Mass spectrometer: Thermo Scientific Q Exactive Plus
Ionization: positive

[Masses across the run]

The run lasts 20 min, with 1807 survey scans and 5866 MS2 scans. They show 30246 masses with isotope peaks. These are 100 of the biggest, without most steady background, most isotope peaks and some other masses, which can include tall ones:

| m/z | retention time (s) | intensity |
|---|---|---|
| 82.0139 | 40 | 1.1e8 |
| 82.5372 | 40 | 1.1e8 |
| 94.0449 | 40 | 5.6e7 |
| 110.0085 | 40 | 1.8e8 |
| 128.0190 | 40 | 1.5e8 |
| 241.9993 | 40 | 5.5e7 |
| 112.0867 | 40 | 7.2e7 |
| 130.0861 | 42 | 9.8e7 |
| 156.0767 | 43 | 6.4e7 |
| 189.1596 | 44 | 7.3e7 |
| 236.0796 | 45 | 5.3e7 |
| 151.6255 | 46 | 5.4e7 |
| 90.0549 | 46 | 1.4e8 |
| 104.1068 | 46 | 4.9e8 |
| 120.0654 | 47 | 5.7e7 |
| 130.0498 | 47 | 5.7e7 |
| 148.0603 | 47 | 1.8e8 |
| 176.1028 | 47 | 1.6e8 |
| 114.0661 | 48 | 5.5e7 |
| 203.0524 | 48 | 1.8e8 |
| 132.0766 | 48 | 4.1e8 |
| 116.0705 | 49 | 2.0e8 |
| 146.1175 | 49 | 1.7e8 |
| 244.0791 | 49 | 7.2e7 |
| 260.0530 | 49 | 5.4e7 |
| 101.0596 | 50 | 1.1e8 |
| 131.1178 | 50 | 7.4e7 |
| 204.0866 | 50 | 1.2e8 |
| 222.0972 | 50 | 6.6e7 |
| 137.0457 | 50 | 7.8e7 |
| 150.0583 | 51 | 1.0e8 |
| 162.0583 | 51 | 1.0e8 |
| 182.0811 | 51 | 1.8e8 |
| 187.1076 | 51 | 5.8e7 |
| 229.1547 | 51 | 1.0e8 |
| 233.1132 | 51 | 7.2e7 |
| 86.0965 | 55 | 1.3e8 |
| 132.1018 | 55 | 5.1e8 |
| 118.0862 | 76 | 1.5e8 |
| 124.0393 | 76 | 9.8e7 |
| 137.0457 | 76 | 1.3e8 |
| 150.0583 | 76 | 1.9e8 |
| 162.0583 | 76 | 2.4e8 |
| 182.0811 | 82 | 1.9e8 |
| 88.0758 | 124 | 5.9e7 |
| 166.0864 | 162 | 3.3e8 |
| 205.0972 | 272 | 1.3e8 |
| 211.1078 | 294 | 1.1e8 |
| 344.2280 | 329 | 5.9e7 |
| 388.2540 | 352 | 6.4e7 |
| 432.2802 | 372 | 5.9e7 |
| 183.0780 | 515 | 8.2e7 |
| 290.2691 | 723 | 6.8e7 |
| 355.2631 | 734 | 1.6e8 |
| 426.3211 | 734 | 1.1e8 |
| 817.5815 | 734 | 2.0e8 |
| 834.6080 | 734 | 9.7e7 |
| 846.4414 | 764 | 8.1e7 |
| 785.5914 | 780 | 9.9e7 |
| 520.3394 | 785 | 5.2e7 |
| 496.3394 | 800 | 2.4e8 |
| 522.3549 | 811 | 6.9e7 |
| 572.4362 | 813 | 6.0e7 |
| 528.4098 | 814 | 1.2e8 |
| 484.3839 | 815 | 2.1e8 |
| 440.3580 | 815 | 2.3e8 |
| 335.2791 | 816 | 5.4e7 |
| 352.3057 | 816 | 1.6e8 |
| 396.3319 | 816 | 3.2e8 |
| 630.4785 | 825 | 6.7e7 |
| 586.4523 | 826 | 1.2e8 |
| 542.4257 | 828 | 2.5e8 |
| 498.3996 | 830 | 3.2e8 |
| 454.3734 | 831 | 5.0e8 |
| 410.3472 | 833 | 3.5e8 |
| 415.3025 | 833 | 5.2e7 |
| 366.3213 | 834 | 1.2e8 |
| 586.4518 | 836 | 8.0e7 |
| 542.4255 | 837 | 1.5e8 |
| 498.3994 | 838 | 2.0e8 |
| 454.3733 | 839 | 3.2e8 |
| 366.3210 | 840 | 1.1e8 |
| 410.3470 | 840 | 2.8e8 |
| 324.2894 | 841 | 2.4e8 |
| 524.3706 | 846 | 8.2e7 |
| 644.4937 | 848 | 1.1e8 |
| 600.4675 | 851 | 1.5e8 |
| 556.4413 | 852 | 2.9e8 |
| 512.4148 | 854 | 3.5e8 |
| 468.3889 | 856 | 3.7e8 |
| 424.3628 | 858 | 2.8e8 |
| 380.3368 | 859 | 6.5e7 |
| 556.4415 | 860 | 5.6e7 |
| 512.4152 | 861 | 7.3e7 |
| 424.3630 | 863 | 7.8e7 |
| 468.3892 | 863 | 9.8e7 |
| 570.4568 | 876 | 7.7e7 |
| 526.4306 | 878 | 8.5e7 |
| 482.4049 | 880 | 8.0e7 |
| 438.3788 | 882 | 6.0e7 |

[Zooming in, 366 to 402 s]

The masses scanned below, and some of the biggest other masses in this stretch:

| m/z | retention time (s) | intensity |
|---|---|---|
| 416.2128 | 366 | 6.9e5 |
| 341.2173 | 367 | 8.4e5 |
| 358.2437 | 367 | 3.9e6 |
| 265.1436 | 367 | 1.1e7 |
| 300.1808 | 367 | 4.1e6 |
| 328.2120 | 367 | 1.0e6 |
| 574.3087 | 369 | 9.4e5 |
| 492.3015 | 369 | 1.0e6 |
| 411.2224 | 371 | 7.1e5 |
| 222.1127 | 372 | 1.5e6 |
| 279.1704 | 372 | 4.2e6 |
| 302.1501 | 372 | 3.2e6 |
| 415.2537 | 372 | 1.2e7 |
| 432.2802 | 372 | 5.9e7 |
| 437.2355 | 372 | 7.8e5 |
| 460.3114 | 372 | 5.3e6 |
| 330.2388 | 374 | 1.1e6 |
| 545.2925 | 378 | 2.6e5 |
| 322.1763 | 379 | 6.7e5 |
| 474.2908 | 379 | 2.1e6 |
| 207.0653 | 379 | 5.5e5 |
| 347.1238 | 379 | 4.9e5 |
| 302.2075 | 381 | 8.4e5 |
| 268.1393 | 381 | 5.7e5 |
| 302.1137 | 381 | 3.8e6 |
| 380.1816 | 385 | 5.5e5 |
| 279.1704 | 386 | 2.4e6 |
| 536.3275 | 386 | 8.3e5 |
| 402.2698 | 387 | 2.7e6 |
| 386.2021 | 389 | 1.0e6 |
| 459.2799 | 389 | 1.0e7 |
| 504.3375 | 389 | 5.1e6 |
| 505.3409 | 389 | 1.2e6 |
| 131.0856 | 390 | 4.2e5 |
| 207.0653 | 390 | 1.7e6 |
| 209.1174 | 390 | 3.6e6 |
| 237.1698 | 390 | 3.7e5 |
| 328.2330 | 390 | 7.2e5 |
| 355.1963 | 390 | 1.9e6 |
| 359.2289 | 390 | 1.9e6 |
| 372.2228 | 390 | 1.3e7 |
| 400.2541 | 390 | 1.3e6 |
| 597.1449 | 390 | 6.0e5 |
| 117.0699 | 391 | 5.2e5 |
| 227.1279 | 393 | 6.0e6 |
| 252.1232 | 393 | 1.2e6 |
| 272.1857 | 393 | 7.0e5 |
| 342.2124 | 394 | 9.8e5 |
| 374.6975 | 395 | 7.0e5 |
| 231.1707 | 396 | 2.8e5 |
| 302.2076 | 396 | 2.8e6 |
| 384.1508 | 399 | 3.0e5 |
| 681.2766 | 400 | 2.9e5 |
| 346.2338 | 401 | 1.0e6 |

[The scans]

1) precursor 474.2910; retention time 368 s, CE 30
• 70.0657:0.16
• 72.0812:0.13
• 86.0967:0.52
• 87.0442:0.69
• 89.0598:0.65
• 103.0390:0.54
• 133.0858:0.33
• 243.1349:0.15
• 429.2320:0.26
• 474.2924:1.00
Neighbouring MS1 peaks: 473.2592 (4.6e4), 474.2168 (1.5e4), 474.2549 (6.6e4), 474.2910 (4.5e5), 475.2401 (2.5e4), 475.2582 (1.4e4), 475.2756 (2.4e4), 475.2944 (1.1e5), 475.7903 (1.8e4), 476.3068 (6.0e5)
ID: The ion is C20H44NO11+.
Peak formulas, by exact mass: m/z 87.0442 C4H7O2+; m/z 89.0598 C4H9O2+; m/z 103.0390 C4H7O3+; m/z 429.2320 C18H37O11+ loss of C2H7N; m/z 474.2924 C20H44NO11+ (precursor)

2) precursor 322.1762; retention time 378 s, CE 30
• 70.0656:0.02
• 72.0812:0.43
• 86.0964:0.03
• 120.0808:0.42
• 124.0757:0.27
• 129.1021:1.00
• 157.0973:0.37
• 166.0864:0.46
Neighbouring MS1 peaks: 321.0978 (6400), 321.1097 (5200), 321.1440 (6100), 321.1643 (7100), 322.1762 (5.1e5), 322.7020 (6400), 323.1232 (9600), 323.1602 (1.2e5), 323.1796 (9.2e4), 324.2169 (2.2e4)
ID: [M+H]+ of C16H23N3O4; a weak lead is Val-Gly-Phe, CC(C)C(N)C(=O)NCC(=O)NC(Cc1ccccc1)C(=O)O or something close to it. Likely class: Polypeptides.
Peak formulas, by exact mass: m/z 72.0812 C4H10N+; m/z 120.0808 C8H10N+; m/z 124.0757 C7H10NO+ loss of C9H14N2O3; m/z 129.1021 C6H13N2O+ loss of C10H11NO3; m/z 157.0973 C7H13N2O2+ loss of C9H11NO2; m/z 166.0864 C9H12NO2+ loss of C7H12N2O2

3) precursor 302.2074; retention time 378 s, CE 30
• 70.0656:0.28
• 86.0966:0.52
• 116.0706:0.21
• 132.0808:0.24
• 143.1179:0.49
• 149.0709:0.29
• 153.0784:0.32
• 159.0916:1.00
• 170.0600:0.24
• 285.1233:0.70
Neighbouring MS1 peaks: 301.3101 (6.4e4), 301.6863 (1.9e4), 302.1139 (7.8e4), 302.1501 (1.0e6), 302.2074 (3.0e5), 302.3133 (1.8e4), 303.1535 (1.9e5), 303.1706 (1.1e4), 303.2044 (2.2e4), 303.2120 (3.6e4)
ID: Ion C14H28N3O4+, likely [M+H]+ of C14H27N3O4; structure open. The spectrum may be mixed.
Peak formulas, by exact mass: m/z 70.0656 C4H8N+; m/z 86.0966 C5H12N+; m/z 116.0706 C5H10NO2+ loss of C9H18N2O2; m/z 132.0808 C9H10N+; m/z 143.1179 C7H15N2O+ loss of C7H13NO3; m/z 149.0709 C8H9N2O+; m/z 153.0784 C8H11NO2+•; m/z 159.0916 C10H11N2+

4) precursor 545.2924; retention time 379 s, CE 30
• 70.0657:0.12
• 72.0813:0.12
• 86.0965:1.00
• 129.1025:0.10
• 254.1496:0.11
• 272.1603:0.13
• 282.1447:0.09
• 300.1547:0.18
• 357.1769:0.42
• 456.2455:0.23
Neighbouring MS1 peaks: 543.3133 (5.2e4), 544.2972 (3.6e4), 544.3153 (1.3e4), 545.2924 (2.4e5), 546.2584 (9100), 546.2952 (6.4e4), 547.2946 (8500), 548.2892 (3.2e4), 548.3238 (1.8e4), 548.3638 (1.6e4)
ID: Best ion formula, uncertain: C23H41N6O9+. This spectrum alone may not be enough to confirm it.
Peak formulas, by exact mass: m/z 70.0657 C4H8N+; m/z 72.0813 C4H10N+; m/z 86.0965 C5H12N+; m/z 129.1025 C6H13N2O+; m/z 254.1496 C12H20N3O3+; m/z 272.1603 C12H22N3O4+; m/z 282.1447 C13H20N3O4+; m/z 300.1547 C13H22N3O5+; m/z 357.1769 C15H25N4O6+ loss of C8H16N2O3; m/z 456.2455 C20H34N5O7+ loss of C3H7NO2

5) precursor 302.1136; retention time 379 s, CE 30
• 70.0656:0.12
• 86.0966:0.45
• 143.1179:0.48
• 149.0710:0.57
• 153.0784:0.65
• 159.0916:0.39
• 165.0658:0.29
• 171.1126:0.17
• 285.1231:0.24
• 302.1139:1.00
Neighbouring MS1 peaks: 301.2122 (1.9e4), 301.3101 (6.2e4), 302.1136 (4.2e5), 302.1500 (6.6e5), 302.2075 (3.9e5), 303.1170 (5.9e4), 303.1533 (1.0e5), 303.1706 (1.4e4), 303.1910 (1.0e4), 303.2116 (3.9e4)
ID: Ion C15H16N3O4+, likely [M+H]+ of C15H15N3O4; structure open. The spectrum may be mixed.
Peak formulas, by exact mass: m/z 70.0656 C4H8N+; m/z 149.0710 C8H9N2O+ loss of C7H7NO3; m/z 153.0784 C8H11NO2+•; m/z 159.0916 C10H11N2+ loss of C5H5NO4; m/z 165.0658 C8H9N2O2+ loss of C7H7NO2; m/z 302.1139 C15H16N3O4+ (precursor)

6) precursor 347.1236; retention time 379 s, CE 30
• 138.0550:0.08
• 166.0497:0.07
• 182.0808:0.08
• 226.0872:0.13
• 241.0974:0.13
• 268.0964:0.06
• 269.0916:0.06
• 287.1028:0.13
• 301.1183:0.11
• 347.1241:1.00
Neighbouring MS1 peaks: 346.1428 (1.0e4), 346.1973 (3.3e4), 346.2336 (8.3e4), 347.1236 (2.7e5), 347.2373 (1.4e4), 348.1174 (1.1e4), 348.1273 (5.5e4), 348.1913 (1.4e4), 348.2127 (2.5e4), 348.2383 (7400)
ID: Ion C17H19N2O6+, likely [M+H]+ of C17H18N2O6; structure open.
Peak formulas, by exact mass: m/z 138.0550 C7H8NO2+; m/z 166.0497 C8H8NO3+ loss of C9H11NO3; m/z 182.0808 C9H12NO3+ loss of C8H7NO3; m/z 226.0872 C14H12NO2+ loss of C3H7NO4; m/z 241.0974 C14H13N2O2+ loss of C3H6O4; m/z 268.0964 C16H14NO3+ loss of CH5NO3; m/z 269.0916 C15H13N2O3+ loss of C2H6O3; m/z 287.1028 C15H15N2O4+ loss of C2H4O2; m/z 301.1183 C16H17N2O4+ loss of CH2O2; m/z 347.1241 C17H19N2O6+ (precursor)

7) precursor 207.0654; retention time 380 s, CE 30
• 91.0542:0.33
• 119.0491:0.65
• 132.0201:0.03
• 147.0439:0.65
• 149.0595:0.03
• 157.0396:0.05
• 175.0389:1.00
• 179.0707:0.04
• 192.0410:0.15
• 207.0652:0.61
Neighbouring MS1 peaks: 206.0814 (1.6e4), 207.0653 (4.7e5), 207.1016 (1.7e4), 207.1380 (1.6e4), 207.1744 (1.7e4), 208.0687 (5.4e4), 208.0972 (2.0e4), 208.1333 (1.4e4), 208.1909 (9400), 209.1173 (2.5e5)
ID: The ion is C11H11O4+. Likely class: Cinnamic acids and derivatives.
Peak formulas, by exact mass: m/z 91.0542 C7H7+ loss of C4H4O4; m/z 119.0491 C8H7O+ loss of C3H4O3; m/z 147.0439 C9H7O2+ loss of C2H4O2; m/z 175.0389 C10H7O3+ loss of CH4O; m/z 179.0707 C10H11O3+ loss of CO; m/z 192.0410 C10H8O4+•; m/z 207.0652 C11H11O4+ (precursor)

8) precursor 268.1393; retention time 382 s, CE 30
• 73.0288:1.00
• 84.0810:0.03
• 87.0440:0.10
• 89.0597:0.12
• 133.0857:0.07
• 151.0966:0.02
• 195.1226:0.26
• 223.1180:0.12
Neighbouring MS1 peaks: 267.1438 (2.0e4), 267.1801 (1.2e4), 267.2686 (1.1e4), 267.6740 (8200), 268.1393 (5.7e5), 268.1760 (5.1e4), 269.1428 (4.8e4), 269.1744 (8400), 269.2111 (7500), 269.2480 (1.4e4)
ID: The ion is C10H22NO7+. Likely class: Carboxylic acids and derivatives.
Peak formulas, by exact mass: m/z 73.0288 C3H5O2+ loss of C7H17NO5; m/z 87.0440 C4H7O2+ loss of C6H15NO5; m/z 89.0597 C4H9O2+ loss of C6H13NO5; m/z 195.1226 C8H19O5+ loss of C2H3NO2; m/z 223.1180 C9H19O6+ loss of CH3NO

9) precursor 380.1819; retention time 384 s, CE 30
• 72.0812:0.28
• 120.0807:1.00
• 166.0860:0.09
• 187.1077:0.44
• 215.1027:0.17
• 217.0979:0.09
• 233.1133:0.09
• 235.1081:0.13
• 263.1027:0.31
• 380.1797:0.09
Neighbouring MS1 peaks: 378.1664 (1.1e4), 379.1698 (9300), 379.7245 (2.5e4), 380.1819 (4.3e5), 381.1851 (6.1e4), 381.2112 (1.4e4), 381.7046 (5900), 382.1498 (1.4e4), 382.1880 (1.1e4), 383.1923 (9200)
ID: [M+H]+ of C18H25N3O6; a weak lead is Asp-Val-Phe, CC(C)C(NC(=O)C(N)CC(=O)O)C(=O)NC(Cc1ccccc1)C(=O)O or something close to it. Likely class: Polypeptides.
Peak formulas, by exact mass: m/z 72.0812 C4H10N+; m/z 120.0807 C8H10N+; m/z 166.0860 C9H12NO2+; m/z 187.1077 C8H15N2O3+ loss of C10H11NO3; m/z 215.1027 C9H15N2O4+ loss of C9H11NO2; m/z 217.0979 C12H13N2O2+ loss of C6H13NO4; m/z 233.1133 C9H17N2O5+ loss of C9H9NO; m/z 235.1081 C12H15N2O3+ loss of C6H11NO3; m/z 263.1027 C13H15N2O4+ loss of C5H11NO2; m/z 380.1797 C18H26N3O6+ (precursor)

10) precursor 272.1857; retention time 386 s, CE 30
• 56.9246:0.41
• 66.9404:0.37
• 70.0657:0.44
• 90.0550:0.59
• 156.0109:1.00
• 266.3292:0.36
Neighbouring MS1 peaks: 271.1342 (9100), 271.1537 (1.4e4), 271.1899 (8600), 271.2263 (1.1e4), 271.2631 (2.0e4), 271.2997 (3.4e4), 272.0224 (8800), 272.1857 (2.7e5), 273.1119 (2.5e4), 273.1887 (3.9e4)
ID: Best ion formula, uncertain: C14H26NO4+. This scan alone may not settle the call. Much of the strong signal is not assigned to this ion.

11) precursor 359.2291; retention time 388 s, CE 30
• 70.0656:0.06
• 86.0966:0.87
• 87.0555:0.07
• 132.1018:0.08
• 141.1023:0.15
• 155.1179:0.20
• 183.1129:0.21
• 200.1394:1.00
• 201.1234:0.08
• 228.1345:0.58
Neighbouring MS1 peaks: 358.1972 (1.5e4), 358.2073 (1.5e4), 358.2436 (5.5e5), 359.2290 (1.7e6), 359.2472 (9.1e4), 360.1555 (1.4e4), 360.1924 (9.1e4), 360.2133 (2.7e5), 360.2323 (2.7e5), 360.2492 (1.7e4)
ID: [M+H]+ of C16H30N4O5; a weak lead is Asn-Leu-Ile, CCC(C)C(NC(=O)C(CC(C)C)NC(=O)C(N)CC(N)=O)C(=O)O or something close to it. Likely class: Polypeptides.
Peak formulas, by exact mass: m/z 70.0656 C4H8N+; m/z 86.0966 C5H12N+; m/z 87.0555 C3H7N2O+; m/z 132.1018 C6H14NO2+; m/z 141.1023 C7H13N2O+; m/z 155.1179 C8H15N2O+; m/z 183.1129 C9H15N2O2+ loss of C7H16N2O3; m/z 200.1394 C9H18N3O2+ loss of C7H13NO3; m/z 201.1234 C9H17N2O3+ loss of C7H14N2O2; m/z 228.1345 C10H18N3O3+ loss of C6H13NO2

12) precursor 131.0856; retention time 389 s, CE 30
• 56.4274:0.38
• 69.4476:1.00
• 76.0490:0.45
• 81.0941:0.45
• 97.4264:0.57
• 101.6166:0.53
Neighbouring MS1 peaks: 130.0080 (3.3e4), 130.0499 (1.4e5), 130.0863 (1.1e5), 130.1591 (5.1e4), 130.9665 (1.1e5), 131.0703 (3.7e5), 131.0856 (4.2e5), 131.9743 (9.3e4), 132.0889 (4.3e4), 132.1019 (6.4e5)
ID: The ion is C10H11+. Possibly formed in the source. Much of the strong signal is not assigned to this ion. The spectrum may be mixed.

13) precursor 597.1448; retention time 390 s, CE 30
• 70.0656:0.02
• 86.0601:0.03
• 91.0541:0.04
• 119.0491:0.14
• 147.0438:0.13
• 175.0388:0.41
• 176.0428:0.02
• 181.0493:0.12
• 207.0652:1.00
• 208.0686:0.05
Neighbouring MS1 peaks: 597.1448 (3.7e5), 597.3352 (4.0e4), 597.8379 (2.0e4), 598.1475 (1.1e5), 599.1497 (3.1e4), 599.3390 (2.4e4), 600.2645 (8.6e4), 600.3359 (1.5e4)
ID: Best ion formula, uncertain: C26H29O16+. Likely class: Organooxygen compounds.
Peak formulas, by exact mass: m/z 119.0491 C8H7O+; m/z 147.0438 C9H7O2+; m/z 175.0388 C10H7O3+; m/z 181.0493 C9H9O4+; m/z 207.0652 C11H11O4+

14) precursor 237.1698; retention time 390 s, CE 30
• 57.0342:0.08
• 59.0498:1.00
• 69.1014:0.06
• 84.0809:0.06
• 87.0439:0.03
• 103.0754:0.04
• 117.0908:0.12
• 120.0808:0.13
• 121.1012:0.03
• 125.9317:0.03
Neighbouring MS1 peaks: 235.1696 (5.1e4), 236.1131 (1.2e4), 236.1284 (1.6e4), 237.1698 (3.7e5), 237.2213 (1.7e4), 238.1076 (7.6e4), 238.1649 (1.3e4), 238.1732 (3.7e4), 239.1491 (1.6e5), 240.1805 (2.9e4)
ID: Low-mass fragments fit 120.0808 C8H10N+, 117.0908 C6H13O2+, 84.0809 C5H10N+.

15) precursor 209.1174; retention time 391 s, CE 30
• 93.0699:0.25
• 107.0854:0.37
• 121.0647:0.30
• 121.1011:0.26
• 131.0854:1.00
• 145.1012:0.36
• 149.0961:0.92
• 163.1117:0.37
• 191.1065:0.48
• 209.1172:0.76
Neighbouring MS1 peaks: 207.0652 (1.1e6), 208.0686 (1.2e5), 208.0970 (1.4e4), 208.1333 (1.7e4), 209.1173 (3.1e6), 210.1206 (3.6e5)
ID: [M+H-H2O]+ of C12H18O4; a weak lead is 12-hydroxyjasmonic acid, O=C(O)CC1CCC(=O)C1CC=CCCO or something close to it.
Peak formulas, by exact mass: m/z 93.0699 C7H9+ loss of C5H8O3; m/z 107.0854 C8H11+ loss of C4H6O3; m/z 121.0647 C8H9O+ loss of C4H8O2; m/z 121.1011 C9H13+ loss of C3H4O3; m/z 131.0854 C10H11+ loss of C2H6O3; m/z 145.1012 C11H13+ loss of CH2O2 + H2O; m/z 149.0961 C10H13O+ loss of C2H4O2; m/z 163.1117 C11H15O+ loss of CH2O2; m/z 191.1065 C12H15O2+ loss of H2O; m/z 209.1172 C12H17O3+ (precursor)
Candidates for C12H18O4 [M+H-H2O]+, with the chance of each: 18% 12-hydroxyjasmonic acid, O=C(O)CC1CCC(=O)C1CC=CCCO; 6% 4'-hydroxyjasmonic acid, CC(O)C=CCC1C(=O)CCC1CC(=O)O; 76% other

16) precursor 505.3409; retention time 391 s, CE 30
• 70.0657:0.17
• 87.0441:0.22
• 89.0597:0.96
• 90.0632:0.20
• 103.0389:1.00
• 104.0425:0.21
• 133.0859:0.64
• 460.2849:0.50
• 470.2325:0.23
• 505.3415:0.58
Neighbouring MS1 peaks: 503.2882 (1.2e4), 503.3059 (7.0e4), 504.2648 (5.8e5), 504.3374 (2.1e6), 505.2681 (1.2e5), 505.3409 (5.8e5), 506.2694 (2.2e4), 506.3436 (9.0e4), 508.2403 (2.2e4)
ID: [M+NH4]+ of C22H46O11; best candidate, uncertain: CCOCCOCCOCCOCCOCCOCCOCCOCCOCCOCCO. Likely class: Organooxygen compounds. The selected precursor is its M+1 isotope peak.

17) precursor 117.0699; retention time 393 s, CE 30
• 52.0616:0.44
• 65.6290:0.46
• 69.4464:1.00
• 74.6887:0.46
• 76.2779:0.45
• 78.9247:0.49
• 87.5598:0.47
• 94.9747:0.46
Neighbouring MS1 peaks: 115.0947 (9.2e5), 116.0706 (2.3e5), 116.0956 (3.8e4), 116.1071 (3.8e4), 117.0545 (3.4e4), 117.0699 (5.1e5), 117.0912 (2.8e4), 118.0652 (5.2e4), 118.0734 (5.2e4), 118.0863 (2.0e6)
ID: The ion is C9H9+. Possibly formed in the source. Much of the strong signal is not assigned to this ion.

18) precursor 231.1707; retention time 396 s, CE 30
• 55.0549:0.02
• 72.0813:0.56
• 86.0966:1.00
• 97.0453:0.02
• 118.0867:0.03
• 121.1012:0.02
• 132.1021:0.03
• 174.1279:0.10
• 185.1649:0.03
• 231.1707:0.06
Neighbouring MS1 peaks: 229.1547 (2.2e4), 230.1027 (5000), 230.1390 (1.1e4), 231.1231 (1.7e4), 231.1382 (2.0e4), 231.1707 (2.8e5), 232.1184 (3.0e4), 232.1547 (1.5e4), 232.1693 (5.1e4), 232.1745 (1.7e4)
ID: [M+H]+ of C11H22N2O3; a weak lead is ValylIsoleucine, CCC(C)C(NC(=O)C(N)C(C)C)C(=O)O or something close to it. Likely class: Carboxylic acids and derivatives.
Peak formulas, by exact mass: m/z 72.0813 C4H10N+ loss of C7H13NO3; m/z 86.0966 C5H12N+ loss of C6H11NO3; m/z 231.1707 C11H23N2O3+ (precursor)

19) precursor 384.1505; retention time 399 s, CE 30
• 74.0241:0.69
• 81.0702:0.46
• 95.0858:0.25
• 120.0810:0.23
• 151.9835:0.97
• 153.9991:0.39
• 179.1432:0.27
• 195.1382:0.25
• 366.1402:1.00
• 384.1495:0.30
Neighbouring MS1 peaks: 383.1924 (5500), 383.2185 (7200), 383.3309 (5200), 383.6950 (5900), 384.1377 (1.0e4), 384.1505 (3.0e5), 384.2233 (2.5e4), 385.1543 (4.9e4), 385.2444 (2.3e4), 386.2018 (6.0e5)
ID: Losses from the precursor: H2O to 366.1402. Low-mass fragments fit 120.0810 C8H10N+, 95.0858 C7H11+, 81.0702 C6H9+, 74.0241 C2H4NO2+. Possible markers: 120.0810 (phenylalanine immonium).

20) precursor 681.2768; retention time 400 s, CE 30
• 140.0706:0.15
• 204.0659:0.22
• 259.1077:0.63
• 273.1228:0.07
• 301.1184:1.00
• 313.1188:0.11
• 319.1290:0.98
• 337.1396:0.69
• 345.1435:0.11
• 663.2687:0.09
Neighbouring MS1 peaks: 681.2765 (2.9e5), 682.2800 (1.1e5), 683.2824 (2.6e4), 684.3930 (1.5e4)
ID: Low-mass fragments fit 140.0706 C7H10NO2+. Tentative formulas, best first: C34H41N4O11+ 0.37.

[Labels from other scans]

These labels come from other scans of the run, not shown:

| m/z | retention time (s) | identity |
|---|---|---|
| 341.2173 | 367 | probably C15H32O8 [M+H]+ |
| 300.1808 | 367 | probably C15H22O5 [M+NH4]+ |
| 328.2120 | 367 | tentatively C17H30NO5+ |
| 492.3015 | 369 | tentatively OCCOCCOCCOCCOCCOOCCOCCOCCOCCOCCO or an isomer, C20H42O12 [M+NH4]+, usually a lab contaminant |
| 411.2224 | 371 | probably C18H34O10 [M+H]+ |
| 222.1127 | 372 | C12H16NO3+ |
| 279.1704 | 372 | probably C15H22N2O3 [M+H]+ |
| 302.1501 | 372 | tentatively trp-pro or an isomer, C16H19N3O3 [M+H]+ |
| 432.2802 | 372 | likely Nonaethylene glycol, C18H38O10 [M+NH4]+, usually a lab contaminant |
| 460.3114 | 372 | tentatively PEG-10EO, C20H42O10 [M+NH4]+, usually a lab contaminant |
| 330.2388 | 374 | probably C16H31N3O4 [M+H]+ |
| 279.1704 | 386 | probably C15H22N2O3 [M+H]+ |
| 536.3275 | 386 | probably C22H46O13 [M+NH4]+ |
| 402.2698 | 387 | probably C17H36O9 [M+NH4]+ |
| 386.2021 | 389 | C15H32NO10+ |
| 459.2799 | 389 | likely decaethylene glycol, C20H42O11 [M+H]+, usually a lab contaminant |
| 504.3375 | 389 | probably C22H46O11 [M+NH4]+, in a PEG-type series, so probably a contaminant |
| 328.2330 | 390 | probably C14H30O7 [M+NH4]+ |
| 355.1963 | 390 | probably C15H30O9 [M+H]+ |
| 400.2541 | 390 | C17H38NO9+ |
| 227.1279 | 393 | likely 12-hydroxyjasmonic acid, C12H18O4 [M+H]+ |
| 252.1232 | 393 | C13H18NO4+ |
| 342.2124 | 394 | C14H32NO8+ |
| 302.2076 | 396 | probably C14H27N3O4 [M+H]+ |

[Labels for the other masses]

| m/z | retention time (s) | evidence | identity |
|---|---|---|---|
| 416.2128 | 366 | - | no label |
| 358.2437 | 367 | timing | probably [M+NH4]+ of the molecule that gives 341.2173 (C15H32O8) |
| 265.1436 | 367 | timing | probably [M+H-H2O]+ of the molecule that gives 300.1808 (C15H22O5) |
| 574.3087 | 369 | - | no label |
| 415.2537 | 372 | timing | probably [M+H]+ of the molecule that gives 432.2802 (likely Nonaethylene glycol), usually a lab contaminant |
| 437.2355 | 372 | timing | probably [M+Na]+ of the molecule that gives 432.2802 (likely Nonaethylene glycol), usually a lab contaminant |
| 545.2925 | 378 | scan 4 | tentatively C23H41N6O9+ |
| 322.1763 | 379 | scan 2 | tentatively Val-Gly-Phe or an isomer, C16H23N3O4 [M+H]+ |
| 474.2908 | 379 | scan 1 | C20H44NO11+ |
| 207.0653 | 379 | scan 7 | C11H11O4+ |
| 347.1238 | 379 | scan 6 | probably C17H18N2O6 [M+H]+ |
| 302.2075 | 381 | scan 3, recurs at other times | probably C14H27N3O4 [M+H]+ (the spectrum may be mixed) (perhaps background, or a peak's tail) |
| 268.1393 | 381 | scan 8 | C10H22NO7+ |
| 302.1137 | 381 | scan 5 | probably C15H15N3O4 [M+H]+ (the spectrum may be mixed) |
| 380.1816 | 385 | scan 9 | tentatively Asp-Val-Phe or an isomer, C18H25N3O6 [M+H]+ |
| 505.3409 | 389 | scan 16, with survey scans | probably an isotope peak of 504.3375 |
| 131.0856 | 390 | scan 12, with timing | C10H11+, probably an in-source fragment of the molecule that gives 209.1174 (tentatively 12-hydroxyjasmonic acid or an isomer) |
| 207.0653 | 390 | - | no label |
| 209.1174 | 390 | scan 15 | tentatively 12-hydroxyjasmonic acid or an isomer, C12H18O4 [M+H-H2O]+ |
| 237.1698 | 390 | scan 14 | no label |
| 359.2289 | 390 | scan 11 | tentatively Asn-Leu-Ile or an isomer, C16H30N4O5 [M+H]+ |
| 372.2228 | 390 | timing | probably [M+NH4]+ of the molecule that gives 355.1963 (C15H30O9) |
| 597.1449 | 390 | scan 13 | tentatively C26H29O16+ |
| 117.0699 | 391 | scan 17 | probably C9H9+ (the spectrum may be mixed) |
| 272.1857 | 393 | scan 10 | tentatively C14H26NO4+ (the spectrum may be mixed) |
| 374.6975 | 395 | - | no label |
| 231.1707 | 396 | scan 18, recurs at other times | tentatively ValylIsoleucine or an isomer, C11H22N2O3 [M+H]+ (perhaps background, or a peak's tail) |
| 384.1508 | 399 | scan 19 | no label |
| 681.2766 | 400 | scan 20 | no label |
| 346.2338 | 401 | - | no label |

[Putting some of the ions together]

- At 367 s, 2 masses probably come from one molecule, C15H32O8: 341.2173 [M+H]+ and 358.2437 [M+NH4]+.
- At 367 s, 2 masses probably come from one molecule, C15H22O5: 300.1808 [M+NH4]+ and 265.1436 [M+H-H2O]+.
- At 372 s, 3 masses probably come from one molecule, likely Nonaethylene glycol (C18H38O10), usually a lab contaminant: 432.2802 [M+NH4]+, 415.2537 [M+H]+ and 437.2355 [M+Na]+.
- At 390 s, 2 masses probably come from one molecule, tentatively 12-hydroxyjasmonic acid or an isomer (C12H18O4): 209.1174 [M+H-H2O]+ and 131.0856 fragment.
- At 390 s, 2 masses probably come from one molecule, C15H30O9: 355.1963 [M+H]+ and 372.2228 [M+NH4]+.